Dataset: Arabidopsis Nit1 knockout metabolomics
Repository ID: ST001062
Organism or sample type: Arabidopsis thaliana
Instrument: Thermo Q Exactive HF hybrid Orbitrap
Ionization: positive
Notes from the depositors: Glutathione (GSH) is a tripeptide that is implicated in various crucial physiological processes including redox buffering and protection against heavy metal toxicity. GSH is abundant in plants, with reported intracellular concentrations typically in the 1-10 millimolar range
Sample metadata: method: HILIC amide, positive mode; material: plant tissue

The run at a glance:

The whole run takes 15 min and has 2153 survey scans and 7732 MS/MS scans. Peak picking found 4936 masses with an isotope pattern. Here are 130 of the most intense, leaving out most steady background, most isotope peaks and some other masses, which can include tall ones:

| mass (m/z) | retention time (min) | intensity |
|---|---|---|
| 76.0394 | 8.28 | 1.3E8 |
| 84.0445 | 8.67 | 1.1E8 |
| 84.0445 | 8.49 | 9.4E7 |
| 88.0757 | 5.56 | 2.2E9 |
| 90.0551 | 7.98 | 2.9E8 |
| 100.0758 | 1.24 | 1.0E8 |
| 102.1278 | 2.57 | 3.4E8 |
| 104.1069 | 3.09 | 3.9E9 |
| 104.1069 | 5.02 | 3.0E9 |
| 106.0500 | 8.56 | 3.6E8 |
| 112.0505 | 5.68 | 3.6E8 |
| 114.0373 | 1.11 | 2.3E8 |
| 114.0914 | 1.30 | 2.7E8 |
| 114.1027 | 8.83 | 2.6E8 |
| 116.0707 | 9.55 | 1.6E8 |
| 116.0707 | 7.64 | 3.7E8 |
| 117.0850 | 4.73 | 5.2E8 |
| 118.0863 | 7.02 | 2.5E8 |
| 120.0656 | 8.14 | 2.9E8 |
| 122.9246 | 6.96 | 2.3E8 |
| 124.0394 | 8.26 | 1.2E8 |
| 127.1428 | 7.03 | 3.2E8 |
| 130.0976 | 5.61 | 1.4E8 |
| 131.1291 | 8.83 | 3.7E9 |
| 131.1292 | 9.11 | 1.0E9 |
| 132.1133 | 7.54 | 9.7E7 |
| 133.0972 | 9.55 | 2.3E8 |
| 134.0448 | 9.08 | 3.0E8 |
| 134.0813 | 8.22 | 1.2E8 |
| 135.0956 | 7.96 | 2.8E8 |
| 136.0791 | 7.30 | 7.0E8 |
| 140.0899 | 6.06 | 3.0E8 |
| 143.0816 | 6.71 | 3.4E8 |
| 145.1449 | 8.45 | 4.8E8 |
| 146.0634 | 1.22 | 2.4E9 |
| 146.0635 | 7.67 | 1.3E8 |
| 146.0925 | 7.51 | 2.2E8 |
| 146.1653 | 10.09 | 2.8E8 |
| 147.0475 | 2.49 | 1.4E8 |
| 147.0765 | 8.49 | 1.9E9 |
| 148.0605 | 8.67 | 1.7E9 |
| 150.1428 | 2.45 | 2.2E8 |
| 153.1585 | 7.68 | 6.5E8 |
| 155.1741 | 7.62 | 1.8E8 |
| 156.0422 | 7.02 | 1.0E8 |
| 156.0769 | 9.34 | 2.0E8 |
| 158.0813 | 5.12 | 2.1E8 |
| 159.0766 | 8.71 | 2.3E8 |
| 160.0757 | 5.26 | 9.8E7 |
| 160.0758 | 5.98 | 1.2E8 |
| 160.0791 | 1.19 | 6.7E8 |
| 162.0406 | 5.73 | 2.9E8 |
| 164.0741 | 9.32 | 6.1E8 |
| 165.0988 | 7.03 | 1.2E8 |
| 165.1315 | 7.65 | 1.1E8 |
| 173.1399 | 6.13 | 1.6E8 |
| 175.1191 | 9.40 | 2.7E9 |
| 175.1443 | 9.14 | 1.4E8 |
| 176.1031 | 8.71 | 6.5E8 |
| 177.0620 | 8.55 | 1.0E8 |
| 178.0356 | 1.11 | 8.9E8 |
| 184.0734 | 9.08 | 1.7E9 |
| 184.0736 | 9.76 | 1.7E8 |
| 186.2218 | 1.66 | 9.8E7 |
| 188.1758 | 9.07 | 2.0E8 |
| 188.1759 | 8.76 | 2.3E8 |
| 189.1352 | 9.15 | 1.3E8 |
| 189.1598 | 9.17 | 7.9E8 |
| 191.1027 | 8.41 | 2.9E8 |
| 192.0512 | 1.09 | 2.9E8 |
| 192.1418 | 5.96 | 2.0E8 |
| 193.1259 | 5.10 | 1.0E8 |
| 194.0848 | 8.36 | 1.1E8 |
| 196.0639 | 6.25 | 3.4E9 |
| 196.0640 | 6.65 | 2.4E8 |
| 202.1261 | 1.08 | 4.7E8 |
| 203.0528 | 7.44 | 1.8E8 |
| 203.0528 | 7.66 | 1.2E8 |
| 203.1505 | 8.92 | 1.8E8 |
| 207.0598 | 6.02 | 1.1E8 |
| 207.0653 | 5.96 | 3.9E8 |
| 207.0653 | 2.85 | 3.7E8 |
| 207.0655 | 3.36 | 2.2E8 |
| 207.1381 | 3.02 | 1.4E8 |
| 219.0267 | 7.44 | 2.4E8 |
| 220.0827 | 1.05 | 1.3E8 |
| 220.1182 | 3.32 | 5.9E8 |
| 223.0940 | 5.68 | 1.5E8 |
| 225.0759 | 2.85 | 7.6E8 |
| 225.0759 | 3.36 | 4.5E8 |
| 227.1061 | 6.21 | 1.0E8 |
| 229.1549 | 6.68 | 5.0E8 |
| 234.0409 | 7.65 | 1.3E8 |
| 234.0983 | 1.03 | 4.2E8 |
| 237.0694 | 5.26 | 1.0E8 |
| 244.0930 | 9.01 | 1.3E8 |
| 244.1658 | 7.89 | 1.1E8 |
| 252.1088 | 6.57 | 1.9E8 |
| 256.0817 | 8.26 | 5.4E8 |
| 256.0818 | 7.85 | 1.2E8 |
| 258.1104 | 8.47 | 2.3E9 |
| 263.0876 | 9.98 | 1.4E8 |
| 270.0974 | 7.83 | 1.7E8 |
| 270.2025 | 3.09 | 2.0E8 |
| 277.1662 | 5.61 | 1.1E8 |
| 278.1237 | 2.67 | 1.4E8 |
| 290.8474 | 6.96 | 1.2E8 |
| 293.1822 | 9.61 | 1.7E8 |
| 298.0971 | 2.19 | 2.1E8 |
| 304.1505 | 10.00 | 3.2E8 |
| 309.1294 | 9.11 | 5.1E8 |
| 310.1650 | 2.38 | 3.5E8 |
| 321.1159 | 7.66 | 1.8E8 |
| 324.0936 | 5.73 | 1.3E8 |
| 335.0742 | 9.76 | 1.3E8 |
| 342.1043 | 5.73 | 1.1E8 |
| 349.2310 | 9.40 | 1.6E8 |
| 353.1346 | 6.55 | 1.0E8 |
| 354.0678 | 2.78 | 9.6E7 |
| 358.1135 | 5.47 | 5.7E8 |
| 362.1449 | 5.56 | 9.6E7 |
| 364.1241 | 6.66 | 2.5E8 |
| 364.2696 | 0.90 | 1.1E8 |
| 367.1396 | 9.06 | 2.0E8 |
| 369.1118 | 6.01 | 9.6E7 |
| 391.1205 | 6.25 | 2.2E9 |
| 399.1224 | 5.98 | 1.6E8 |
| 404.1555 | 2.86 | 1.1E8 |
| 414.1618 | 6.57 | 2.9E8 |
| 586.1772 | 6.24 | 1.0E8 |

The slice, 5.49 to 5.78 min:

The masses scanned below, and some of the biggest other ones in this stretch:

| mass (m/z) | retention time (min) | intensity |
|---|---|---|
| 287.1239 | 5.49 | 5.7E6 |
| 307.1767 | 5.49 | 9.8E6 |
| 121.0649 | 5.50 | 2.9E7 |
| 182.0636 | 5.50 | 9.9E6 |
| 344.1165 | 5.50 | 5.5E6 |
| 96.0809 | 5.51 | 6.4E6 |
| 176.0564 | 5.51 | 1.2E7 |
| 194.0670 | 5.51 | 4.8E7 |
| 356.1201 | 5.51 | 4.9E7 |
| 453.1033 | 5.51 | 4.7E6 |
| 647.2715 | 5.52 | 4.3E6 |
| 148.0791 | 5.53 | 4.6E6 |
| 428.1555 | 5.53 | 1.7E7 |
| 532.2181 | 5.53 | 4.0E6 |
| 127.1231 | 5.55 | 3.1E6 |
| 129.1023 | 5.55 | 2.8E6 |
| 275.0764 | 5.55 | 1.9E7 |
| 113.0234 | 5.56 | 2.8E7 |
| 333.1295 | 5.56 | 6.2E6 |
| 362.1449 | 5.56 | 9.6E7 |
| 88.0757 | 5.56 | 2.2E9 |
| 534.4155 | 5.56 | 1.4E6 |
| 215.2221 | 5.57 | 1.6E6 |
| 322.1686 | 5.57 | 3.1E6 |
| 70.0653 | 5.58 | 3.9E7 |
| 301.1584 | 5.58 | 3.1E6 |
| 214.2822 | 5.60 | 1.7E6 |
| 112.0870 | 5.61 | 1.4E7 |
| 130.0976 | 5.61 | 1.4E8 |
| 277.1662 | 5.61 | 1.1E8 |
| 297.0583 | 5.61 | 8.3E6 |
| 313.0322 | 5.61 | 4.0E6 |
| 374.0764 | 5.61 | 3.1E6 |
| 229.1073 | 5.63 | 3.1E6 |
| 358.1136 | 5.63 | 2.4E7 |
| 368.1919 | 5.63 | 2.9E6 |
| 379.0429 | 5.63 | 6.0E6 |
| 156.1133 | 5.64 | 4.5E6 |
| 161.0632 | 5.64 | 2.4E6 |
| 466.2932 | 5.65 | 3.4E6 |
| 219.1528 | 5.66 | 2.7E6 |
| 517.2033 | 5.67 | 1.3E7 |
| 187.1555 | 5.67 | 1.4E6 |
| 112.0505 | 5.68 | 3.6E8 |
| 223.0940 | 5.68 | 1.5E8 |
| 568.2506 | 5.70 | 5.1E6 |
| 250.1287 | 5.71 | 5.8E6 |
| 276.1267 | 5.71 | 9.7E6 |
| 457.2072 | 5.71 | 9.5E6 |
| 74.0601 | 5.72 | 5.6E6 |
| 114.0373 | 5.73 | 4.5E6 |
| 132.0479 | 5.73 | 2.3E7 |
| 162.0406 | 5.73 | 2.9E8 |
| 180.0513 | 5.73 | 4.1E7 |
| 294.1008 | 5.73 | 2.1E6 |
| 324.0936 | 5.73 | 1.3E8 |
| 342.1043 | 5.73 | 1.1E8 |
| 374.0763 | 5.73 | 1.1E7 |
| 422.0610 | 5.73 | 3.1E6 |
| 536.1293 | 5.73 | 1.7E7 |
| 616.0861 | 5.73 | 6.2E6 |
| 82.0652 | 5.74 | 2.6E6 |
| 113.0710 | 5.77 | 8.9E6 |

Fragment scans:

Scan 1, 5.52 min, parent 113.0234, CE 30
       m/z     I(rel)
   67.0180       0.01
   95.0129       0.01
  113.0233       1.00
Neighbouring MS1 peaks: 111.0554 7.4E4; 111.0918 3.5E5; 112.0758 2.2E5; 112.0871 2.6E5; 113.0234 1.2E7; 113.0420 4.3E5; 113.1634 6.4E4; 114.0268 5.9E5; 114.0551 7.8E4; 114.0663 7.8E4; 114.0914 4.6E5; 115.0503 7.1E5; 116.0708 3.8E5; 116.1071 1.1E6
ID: Likely formula C5H4O3 ([M+H]+, ion C5H5O3+). (p = 0.96).
Peaks:
- 67.0180 = C4H3O+ (loss of CH2O2)
- 95.0129 = C5H3O2+ (loss of H2O)
- 113.0233 = C5H5O3+ (precursor)
Candidates for C5H4O3 [M+H]+, with the chance of each:
- 3-Hydroxy-4H-pyran-4-one, O=c1ccocc1O (0.09)
- 3-hydroxy-2H-pyran-2-one, O=c1occcc1O (0.04)
- 5-hydroxypyran-2-one, O=c1ccc(O)co1 (0.04)
- none of these (0.83)

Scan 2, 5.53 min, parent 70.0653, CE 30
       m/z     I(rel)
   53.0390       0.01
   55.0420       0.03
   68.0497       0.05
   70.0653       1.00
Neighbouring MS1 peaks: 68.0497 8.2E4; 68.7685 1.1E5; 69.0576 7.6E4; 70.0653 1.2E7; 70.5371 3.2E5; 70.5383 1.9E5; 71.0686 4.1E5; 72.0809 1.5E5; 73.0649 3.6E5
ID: The ion is C4H8N+.

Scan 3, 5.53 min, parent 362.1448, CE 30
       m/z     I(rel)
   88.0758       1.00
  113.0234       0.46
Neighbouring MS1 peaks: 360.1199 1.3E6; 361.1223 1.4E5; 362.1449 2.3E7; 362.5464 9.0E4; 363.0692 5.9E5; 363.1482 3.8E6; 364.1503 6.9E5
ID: Ion formula probably C15H24NO9+. (p = 0.67).
Peaks:
- 88.0758 = C4H10NO+
- 113.0234 = C5H5O3+

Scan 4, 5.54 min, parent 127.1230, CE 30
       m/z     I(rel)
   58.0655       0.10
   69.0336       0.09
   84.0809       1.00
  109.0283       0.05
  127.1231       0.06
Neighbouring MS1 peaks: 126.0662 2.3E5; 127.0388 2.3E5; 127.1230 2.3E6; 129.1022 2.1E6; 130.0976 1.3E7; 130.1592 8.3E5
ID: The ion is C7H15N2+. (p = 0.99).
Peaks:
- 58.0655 = C3H8N+ (loss of C4H7N)
- 84.0809 = C5H10N+ (loss of C2H5N)
- 127.1231 = C7H15N2+ (precursor)

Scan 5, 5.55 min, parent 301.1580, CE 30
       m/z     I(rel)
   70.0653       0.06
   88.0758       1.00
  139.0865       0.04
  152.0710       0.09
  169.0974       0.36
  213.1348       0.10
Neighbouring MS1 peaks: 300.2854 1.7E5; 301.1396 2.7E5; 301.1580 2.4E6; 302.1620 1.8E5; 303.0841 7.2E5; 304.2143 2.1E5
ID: Ranked ion formulas (unconfirmed): C14H25N2O3S+, score 0.75. If right, neutral C14H24N2O3S, [M+H]+. Assuming C14H25N2O3S+: fragments: 169.0974 C8H13N2O2+, 152.0710 C8H10NO2+, 88.0758 C4H10NO+, 70.0653 C4H8N+.

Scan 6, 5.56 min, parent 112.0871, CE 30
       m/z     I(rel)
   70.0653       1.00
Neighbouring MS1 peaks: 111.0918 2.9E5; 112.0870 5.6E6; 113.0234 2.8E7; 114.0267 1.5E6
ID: Likely formula C5H11N3O ([M+H-H2O]+, ion C5H10N3+). Another ion of the same compound would help confirm this. (p = 0.78).
Peaks:
- 70.0653 = C4H8N+ (loss of CH2N2)

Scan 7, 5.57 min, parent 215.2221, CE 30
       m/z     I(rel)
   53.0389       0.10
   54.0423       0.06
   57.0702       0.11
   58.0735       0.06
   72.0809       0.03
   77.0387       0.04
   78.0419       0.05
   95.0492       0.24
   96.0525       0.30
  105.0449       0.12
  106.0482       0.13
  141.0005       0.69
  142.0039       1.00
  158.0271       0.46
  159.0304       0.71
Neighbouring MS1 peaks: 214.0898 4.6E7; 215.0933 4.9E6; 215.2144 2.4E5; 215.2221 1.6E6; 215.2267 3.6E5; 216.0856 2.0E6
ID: Unknown. The spectrum may be mixed.

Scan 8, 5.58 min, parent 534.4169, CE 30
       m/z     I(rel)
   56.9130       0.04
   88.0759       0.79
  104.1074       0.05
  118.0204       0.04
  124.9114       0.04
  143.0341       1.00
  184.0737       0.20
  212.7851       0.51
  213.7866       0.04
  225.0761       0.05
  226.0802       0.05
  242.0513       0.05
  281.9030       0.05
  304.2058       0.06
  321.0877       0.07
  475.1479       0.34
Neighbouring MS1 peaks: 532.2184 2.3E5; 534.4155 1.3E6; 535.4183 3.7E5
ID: By mass alone: 143.0341 C6H7O4+, 104.1074 C5H14NO+, 88.0759 C4H10NO+.

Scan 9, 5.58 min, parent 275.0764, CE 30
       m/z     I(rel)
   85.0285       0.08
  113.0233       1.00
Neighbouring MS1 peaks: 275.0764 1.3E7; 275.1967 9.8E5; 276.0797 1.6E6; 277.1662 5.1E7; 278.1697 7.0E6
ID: Tentatively Erigeroside, O=c1ccocc1OC1OC(CO)C(O)C(O)C1O or a related isomer (C11H14O8, [M+H]+). (p = 0.54). Likely class: Organooxygen compounds.
Peaks:
- 85.0285 = C4H5O2+
- 113.0233 = C5H5O3+

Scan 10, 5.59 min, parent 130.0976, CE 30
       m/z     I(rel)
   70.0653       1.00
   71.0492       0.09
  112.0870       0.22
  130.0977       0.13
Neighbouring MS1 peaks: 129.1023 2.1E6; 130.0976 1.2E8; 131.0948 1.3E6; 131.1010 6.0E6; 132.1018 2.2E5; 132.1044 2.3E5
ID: Elutes with scan 6, and the two masses fit one molecule, C5H11N3O, as [M+H-H2O]+ there and [M+H]+ here. So this ion is probably C5H12N3O+.
Peaks:
- 70.0653 = C4H8N+ (loss of CH4N2O)
- 71.0492 = C4H7O+ (loss of CH5N3)
- 112.0870 = C5H10N3+ (loss of H2O)
- 130.0977 = C5H12N3O+ (precursor)

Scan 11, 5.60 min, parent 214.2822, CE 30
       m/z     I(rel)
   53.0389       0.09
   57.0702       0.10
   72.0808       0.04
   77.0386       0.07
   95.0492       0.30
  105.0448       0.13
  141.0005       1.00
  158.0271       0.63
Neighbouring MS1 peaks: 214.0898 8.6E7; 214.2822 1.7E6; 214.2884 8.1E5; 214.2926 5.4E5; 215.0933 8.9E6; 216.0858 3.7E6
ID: No confident match or formula. The spectrum may be mixed.

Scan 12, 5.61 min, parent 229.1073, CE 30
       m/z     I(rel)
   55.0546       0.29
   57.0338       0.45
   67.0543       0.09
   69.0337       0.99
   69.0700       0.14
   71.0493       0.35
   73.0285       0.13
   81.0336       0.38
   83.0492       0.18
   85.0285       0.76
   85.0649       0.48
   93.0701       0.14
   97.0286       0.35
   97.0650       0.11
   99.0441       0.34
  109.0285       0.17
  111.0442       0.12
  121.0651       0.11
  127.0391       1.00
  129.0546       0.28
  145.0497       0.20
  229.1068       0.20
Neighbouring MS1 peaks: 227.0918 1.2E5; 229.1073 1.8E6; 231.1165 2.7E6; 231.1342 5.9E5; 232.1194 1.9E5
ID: The ion is C11H17O5+. (p = 0.99).
Peaks:
- 55.0546 = C4H7+
- 57.0338 = C3H5O+
- 67.0543 = C5H7+
- 69.0337 = C4H5O+
- 69.0700 = C5H9+
- 71.0493 = C4H7O+
- 73.0285 = C3H5O2+
- 81.0336 = C5H5O+
- 83.0492 = C5H7O+
- 85.0285 = C4H5O2+
- 85.0649 = C5H9O+
- 93.0701 = C7H9+
- 97.0286 = C5H5O2+
- 97.0650 = C6H9O+
- 99.0441 = C5H7O2+
- 109.0285 = C6H5O2+
- 111.0442 = C6H7O2+
- 121.0651 = C8H9O+
- 127.0391 = C6H7O3+
- 129.0546 = C6H9O3+
- 145.0497 = C6H9O4+ (loss of C5H8O)
- 229.1068 = C11H17O5+ (precursor)

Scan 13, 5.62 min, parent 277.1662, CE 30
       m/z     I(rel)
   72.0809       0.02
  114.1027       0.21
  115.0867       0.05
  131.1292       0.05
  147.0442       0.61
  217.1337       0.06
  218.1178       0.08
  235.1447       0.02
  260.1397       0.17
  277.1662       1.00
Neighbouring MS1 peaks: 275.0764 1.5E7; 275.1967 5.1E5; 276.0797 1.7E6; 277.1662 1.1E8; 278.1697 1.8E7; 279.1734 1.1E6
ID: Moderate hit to Coumaroyl agmatine, NC(N)=NCCCCNC(=O)C=Cc1ccc(O)cc1; C14H20N4O2 as [M+H]+. The formula is firmer than the structure. Compound class: Cinnamic acids and derivatives.
Peaks:
- 72.0809 = C4H10N+
- 114.1027 = C5H12N3+
- 115.0867 = C5H11N2O+
- 131.1292 = C5H15N4+
- 147.0442 = C9H7O2+
- 217.1337 = C13H17N2O+ (loss of CH4N2O)
- 218.1178 = C13H16NO2+ (loss of CH5N3)
- 235.1447 = C13H19N2O2+ (loss of CH2N2)
- 260.1397 = C14H18N3O2+ (loss of NH3)
- 277.1662 = C14H21N4O2+ (precursor)

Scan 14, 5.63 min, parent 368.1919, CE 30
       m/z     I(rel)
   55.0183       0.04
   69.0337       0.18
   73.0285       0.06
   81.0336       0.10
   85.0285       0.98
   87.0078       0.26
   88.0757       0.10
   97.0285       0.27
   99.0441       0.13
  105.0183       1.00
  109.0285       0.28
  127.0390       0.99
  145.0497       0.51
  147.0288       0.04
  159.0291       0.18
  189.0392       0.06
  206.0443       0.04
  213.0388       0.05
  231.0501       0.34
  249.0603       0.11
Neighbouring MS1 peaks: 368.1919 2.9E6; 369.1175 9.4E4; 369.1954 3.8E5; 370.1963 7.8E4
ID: Likely formula C15H26O9 ([M+NH4]+, ion C15H30NO9+). (p = 1.00). Likely class: Fatty Acyls.
Peaks:
- 69.0337 = C4H5O+
- 73.0285 = C3H5O2+
- 81.0336 = C5H5O+
- 85.0285 = C4H5O2+
- 87.0078 = C3H3O3+
- 97.0285 = C5H5O2+
- 99.0441 = C5H7O2+
- 105.0183 = C3H5O4+
- 109.0285 = C6H5O2+
- 127.0390 = C6H7O3+
- 145.0497 = C6H9O4+
- 147.0288 = C5H7O5+
- 159.0291 = C6H7O5+
- 189.0392 = C7H9O6+
Candidates for C15H26O9 [M+NH4]+, with the chance of each:
- CCCCCCOC1OC(COC(=O)CC(=O)O)C(O)C(O)C1O (in silico) (0.18)
- none of these (0.82)

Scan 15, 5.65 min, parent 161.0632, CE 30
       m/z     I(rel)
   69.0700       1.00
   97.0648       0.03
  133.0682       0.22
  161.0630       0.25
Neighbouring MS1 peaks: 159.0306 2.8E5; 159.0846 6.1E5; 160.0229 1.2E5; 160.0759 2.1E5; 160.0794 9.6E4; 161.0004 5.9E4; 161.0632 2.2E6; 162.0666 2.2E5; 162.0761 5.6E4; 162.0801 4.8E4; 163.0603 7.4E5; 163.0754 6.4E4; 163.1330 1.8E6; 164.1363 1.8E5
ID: Ion formula probably C7H13O2S+. (p = 0.67).
Peaks:
- 69.0700 = C5H9+ (loss of C2H4O2S)
- 133.0682 = C6H13OS+ (loss of CO)
- 161.0630 = C7H13O2S+ (precursor)

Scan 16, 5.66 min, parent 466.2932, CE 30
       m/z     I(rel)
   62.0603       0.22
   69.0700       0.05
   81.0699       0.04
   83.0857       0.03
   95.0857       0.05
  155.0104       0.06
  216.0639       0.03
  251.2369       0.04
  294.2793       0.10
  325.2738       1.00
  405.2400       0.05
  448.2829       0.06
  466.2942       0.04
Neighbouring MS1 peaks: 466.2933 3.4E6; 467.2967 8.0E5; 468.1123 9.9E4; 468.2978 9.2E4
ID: Lipid: LPE 17:1 (C22H44NO7P, [M+H]+).
Peaks:
- 62.0603 = C2H8NO+
- 69.0700 = C5H9+
- 81.0699 = C6H9+
- 95.0857 = C7H11+
- 155.0104 = C3H8O5P+
- 294.2793 = C19H36NO+
- 325.2738 = C20H37O3+
- 405.2400 = C20H38O6P+ (loss of C2H7NO)
- 448.2829 = C22H43NO6P+ (loss of H2O)
- 466.2942 = C22H45NO7P+ (precursor)

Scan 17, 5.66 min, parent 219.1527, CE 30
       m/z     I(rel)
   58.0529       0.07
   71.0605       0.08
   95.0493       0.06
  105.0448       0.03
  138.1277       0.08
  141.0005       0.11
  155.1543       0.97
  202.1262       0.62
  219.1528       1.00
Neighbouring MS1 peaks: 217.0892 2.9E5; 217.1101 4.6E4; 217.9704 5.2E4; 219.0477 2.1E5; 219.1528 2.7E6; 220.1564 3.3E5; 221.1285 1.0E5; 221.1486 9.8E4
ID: Likely formula C10H22N2OS ([M+H]+, ion C10H23N2OS+). (p = 1.00).
Peaks:
- 71.0605 = C3H7N2+
- 95.0493 = C6H7O+
- 138.1277 = C9H16N+
- 155.1543 = C9H19N2+ (loss of CH4OS)
- 202.1262 = C10H20NOS+ (loss of NH3)
- 219.1528 = C10H23N2OS+ (precursor)
Candidates for C10H22N2OS [M+H]+, with the chance of each:
- C[S+]([O-])CCCCCCCCC(=N)N (in silico) (0.19)
- C[S+]([O-])CCCCCCCCC=NN (in silico) (0.03)
- none of these (0.78)

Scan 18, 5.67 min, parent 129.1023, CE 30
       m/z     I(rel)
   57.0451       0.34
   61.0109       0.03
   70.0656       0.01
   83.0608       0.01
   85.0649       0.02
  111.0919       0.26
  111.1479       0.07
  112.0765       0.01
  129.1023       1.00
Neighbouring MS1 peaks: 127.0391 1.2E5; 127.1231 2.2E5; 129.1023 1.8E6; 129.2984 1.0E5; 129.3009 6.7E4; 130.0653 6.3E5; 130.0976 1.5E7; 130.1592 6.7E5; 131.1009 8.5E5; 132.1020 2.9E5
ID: The ion is C6H13N2O+. (p = 0.99).
Peaks:
- 57.0451 = C2H5N2+ (loss of C4H8O)
- 70.0656 = C4H8N+ (loss of C2H5NO)
- 85.0649 = C5H9O+ (loss of CH4N2)
- 111.0919 = C6H11N2+ (loss of H2O)
- 112.0765 = C6H10NO+ (loss of NH3)
- 129.1023 = C6H13N2O+ (precursor)

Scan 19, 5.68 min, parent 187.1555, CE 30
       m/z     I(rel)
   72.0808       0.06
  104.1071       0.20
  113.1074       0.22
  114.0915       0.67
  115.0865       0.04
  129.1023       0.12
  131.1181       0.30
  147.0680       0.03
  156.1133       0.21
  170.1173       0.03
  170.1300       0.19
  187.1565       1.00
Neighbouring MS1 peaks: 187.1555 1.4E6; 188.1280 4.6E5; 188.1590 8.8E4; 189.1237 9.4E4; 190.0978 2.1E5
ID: Likely formula C8H18N4O ([M+H]+, ion C8H19N4O+). (p = 0.95). Likely class: Carboxylic acids and derivatives.
Peaks:
- 72.0808 = C4H10N+
- 104.1071 = C5H14NO+ (loss of C3H5N3)
- 113.1074 = C6H13N2+ (loss of C2H6N2O)
- 114.0915 = C6H12NO+ (loss of C2H7N3)
- 115.0865 = C5H11N2O+ (loss of C3H8N2)
- 129.1023 = C6H13N2O+ (loss of C2H6N2)
- 131.1181 = C6H15N2O+ (loss of C2H4N2)
- 156.1133 = C7H14N3O+ (loss of CH5N)
- 187.1565 = C8H19N4O+ (precursor)
Candidates for C8H18N4O [M+H]+, with the chance of each:
- CN=C(N)NCCCCNC(C)=O (in silico) (0.13)
- none of these (0.87)

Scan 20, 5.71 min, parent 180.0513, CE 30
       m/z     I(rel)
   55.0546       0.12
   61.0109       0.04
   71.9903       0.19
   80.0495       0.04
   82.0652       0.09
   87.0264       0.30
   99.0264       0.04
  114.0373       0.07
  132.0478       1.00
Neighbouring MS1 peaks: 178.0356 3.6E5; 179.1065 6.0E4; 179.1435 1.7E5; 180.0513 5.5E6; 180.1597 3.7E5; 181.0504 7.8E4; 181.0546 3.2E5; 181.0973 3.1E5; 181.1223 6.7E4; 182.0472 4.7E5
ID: The ion is C6H14NOS2+. (p = 1.00).
Peaks:
- 55.0546 = C4H7+
- 71.9903 = C2H2NS+
- 80.0495 = C5H6N+
- 82.0652 = C5H8N+
- 87.0264 = C4H7S+ (loss of C2H7NOS)
- 99.0264 = C5H7S+
- 114.0373 = C5H8NS+
- 132.0478 = C5H10NOS+ (loss of CH4S)

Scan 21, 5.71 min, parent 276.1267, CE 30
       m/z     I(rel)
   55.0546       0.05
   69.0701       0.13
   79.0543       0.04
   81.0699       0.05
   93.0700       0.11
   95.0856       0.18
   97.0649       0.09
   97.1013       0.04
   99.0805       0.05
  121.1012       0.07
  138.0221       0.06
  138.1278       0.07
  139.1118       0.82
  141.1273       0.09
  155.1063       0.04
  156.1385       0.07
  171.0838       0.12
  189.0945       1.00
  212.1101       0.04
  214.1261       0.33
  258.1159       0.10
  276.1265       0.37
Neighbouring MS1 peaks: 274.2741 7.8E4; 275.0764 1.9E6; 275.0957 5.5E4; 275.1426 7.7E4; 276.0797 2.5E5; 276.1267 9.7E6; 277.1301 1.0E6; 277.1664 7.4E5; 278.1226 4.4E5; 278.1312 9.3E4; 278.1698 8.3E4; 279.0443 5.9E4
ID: The ion is C12H22NO4S+. (p = 0.97). Likely class: Carboxylic acids and derivatives.
Peaks:
- 55.0546 = C4H7+
- 69.0701 = C5H9+
- 81.0699 = C6H9+
- 93.0700 = C7H9+
- 95.0856 = C7H11+
- 97.0649 = C6H9O+
- 97.1013 = C7H13+
- 99.0805 = C6H11O+
- 121.1012 = C9H13+
- 138.0221 = C3H8NO3S+
- 138.1278 = C9H16N+
- 139.1118 = C9H15O+
- 141.1273 = C9H17O+
- 156.1385 = C9H18NO+
- 171.0838 = C9H15OS+
- 189.0945 = C9H17O2S+ (loss of C3H5NO2)
- 212.1101 = C11H18NOS+ (loss of CH2O2 + H2O)
- 214.1261 = C11H20NOS+ (loss of CH2O3)
- 258.1159 = C12H20NO3S+ (loss of H2O)
- 276.1265 = C12H22NO4S+ (precursor)

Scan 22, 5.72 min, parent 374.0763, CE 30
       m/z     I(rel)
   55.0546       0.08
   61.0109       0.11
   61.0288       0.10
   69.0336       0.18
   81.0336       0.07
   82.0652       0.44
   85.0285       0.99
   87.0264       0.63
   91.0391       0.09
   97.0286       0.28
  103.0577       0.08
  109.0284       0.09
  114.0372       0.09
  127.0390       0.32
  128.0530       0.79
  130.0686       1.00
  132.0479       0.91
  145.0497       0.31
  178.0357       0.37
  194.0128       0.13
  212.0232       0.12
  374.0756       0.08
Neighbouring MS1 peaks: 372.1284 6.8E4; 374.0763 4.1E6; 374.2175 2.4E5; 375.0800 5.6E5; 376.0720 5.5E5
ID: Likely formula C12H23NO6S3 ([M+H]+, ion C12H24NO6S3+). (p = 0.93). Likely class: Organooxygen compounds.
Peaks:
- 55.0546 = C4H7+
- 61.0109 = C2H5S+
- 61.0288 = C2H5O2+
- 69.0336 = C4H5O+
- 81.0336 = C5H5O+
- 82.0652 = C5H8N+
- 85.0285 = C4H5O2+
- 87.0264 = C4H7S+
- 91.0391 = C3H7O3+
- 97.0286 = C5H5O2+
- 103.0577 = C5H11S+
- 109.0284 = C6H5O2+
- 114.0372 = C5H8NS+
- 127.0390 = C6H7O3+
- 128.0530 = C6H10NS+
- 130.0686 = C6H12NS+
- 132.0479 = C5H10NOS+
- 145.0497 = C6H9O4+
- 194.0128 = C5H8NO5S+
- 212.0232 = C6H14NOS3+
- 374.0756 = C12H24NO6S3+ (precursor)
Candidates for C12H23NO6S3 [M+H]+, with the chance of each:
- CSCCCCC(=NSO)SC1OC(CO)C(O)C(O)C1O (in silico) (0.11)
- none of these (0.89)

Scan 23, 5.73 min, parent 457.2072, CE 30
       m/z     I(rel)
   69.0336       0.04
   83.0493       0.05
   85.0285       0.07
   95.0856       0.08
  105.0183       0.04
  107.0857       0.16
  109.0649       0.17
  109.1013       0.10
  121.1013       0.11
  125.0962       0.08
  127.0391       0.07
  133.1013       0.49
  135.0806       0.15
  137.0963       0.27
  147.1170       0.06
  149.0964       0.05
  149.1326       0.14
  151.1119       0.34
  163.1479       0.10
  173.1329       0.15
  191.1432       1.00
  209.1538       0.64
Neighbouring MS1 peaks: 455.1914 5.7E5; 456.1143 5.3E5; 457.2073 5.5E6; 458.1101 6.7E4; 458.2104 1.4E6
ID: Likely formula C22H32O10 ([M+H]+, ion C22H33O10+). (p = 0.95). Likely class: Fatty Acyls.
Peaks:
- 69.0336 = C4H5O+
- 83.0493 = C5H7O+
- 85.0285 = C4H5O2+
- 95.0856 = C7H11+
- 107.0857 = C8H11+
- 109.0649 = C7H9O+
- 109.1013 = C8H13+
- 121.1013 = C9H13+
- 125.0962 = C8H13O+
- 127.0391 = C6H7O3+
- 133.1013 = C10H13+
- 135.0806 = C9H11O+
- 137.0963 = C9H13O+
- 147.1170 = C11H15+
- 149.0964 = C10H13O+
- 149.1326 = C11H17+
- 151.1119 = C10H15O+
- 163.1479 = C12H19+
- 173.1329 = C13H17+
- 191.1432 = C13H19O+
- 209.1538 = C13H21O2+
Candidates for C22H32O10 [M+H]+, with the chance of each:
- CC1=CC(=O)CC(C)(C)C1C=CC(C)OC1OC(COC(=O)CC(=O)O)C(O)C(O)C1O (in silico) (0.19)
- none of these (0.81)

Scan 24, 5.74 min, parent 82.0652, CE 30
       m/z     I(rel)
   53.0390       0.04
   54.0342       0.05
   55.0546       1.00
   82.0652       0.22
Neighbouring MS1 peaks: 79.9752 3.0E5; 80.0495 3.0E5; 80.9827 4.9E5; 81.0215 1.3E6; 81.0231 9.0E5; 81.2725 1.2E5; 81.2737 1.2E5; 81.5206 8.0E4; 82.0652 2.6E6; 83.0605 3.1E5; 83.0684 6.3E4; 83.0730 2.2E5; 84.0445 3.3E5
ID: Comes out with scan 22, which has this ion among its fragments, so it may be a piece formed before the scan. From this scan alone: The ion is C5H8N+. (p = 1.00). Likely class: Organonitrogen compounds.
Peaks:
- 53.0390 = C4H5+ (loss of CH3N)
- 54.0342 = C3H4N+ (loss of C2H4)
- 55.0546 = C4H7+ (loss of HCN)
- 82.0652 = C5H8N+ (precursor)

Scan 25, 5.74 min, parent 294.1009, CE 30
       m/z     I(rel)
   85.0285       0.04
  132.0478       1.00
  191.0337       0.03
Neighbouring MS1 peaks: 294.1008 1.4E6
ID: Likely formula C11H19NO6S ([M+H]+, ion C11H20NO6S+). (p = 0.91).
Peaks:
- 85.0285 = C4H5O2+
- 132.0478 = C5H10NOS+
Candidates for C11H19NO6S [M+H]+, with the chance of each:
- 3-butenyldesulfoglucosinolate, C=CCCC(=NO)SC1OC(CO)C(O)C(O)C1O (0.46)
- none of these (0.54)

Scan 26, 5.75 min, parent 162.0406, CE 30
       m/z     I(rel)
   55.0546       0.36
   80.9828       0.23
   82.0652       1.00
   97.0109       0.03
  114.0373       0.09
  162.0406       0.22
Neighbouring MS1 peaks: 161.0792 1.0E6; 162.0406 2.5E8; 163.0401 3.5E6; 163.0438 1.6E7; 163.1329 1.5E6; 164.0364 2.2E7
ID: The ion is C6H12NS2+. (p = 0.99).
Peaks:
- 55.0546 = C4H7+
- 80.9828 = CH5S2+ (loss of C5H7N)
- 82.0652 = C5H8N+ (loss of CH4S2)
- 114.0373 = C5H8NS+ (loss of CH4S)
- 162.0406 = C6H12NS2+ (precursor)

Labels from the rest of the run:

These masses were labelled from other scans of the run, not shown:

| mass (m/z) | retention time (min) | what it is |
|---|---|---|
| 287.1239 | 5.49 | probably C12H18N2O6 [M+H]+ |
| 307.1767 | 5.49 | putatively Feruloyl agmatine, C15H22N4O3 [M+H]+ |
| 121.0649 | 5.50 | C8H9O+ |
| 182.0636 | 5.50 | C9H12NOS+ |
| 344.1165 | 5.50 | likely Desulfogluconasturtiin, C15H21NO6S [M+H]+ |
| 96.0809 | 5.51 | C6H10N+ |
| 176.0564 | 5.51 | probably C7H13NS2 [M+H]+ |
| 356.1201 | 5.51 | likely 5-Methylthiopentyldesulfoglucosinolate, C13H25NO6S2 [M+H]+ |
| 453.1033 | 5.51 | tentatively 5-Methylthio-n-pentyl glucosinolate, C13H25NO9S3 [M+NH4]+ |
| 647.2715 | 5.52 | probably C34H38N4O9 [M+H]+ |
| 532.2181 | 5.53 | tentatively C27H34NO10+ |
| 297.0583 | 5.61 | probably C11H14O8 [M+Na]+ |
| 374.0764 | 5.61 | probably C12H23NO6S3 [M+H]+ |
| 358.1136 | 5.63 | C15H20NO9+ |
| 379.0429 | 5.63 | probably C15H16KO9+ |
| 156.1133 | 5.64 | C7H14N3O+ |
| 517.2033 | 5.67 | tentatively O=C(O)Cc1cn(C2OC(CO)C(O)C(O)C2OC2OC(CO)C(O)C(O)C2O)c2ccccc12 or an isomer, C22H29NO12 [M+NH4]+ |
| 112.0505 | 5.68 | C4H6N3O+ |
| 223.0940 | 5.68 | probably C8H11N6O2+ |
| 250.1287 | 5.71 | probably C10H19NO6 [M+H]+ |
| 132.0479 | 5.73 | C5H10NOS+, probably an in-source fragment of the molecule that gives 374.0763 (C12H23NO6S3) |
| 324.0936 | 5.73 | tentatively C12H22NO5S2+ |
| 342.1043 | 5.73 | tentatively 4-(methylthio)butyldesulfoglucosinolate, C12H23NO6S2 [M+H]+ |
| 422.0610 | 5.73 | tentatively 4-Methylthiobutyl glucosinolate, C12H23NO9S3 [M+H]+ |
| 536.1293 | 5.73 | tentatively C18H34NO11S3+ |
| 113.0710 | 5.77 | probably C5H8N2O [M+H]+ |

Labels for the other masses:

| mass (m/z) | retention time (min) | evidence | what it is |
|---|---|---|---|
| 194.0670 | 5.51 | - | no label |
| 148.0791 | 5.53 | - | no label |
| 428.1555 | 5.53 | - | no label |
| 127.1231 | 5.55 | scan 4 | C7H15N2+ |
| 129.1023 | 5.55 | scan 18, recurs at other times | C6H13N2O+ (perhaps background, or a peak's tail) |
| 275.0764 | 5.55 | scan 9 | tentatively Erigeroside or an isomer, C11H14O8 [M+H]+ |
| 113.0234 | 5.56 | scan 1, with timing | C5H5O3+, probably an in-source fragment of the molecule that gives 275.0764 (tentatively Erigeroside or an isomer) |
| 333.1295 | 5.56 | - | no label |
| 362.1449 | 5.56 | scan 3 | tentatively C15H24NO9+ |
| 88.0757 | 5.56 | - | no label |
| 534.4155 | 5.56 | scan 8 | no label |
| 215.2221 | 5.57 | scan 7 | no label |
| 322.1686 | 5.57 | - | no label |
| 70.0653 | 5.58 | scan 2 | probably C4H8N+ |
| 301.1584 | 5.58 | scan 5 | no label |
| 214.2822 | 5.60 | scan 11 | no label |
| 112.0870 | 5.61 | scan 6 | probably C5H11N3O [M+H-H2O]+ |
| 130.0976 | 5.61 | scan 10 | C5H12N3O+ |
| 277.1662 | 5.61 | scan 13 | tentatively Coumaroyl agmatine or an isomer, C14H20N4O2 [M+H]+ |
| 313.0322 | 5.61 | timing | probably [M+K]+ of the molecule that gives 297.0583 (C11H14O8) |
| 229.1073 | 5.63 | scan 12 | C11H17O5+ |
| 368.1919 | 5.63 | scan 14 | probably C15H26O9 [M+NH4]+ |
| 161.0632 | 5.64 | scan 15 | tentatively C7H13O2S+ |
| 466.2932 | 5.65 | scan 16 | LPE 17:1, C22H44NO7P [M+H]+ |
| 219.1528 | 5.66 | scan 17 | probably C10H22N2OS [M+H]+ |
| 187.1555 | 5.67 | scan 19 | probably C8H18N4O [M+H]+ |
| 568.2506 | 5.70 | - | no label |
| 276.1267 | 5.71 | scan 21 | C12H22NO4S+ |
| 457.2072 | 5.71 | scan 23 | probably C22H32O10 [M+H]+ |
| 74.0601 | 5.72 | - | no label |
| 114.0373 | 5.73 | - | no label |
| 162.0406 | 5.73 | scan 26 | C6H12NS2+ |
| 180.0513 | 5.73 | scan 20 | C6H14NOS2+ |
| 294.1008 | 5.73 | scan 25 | probably C11H19NO6S [M+H]+ |
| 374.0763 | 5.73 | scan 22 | probably C12H23NO6S3 [M+H]+ |
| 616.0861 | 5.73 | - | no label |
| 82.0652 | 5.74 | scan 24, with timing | C5H8N+, probably an in-source fragment of the molecule that gives 374.0763 (C12H23NO6S3) |

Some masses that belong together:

- At 5.55 min, 2 masses probably come from one molecule, tentatively Erigeroside or an isomer (C11H14O8): 275.0764 [M+H]+ and 113.0234 fragment.
- At 5.61 min, 2 masses probably come from one molecule, C11H14O8: 297.0583 [M+Na]+ and 313.0322 [M+K]+.
- At 5.73 min, 3 masses probably come from one molecule, C12H23NO6S3: 374.0763 [M+H]+, 82.0652 fragment and 132.0479 fragment.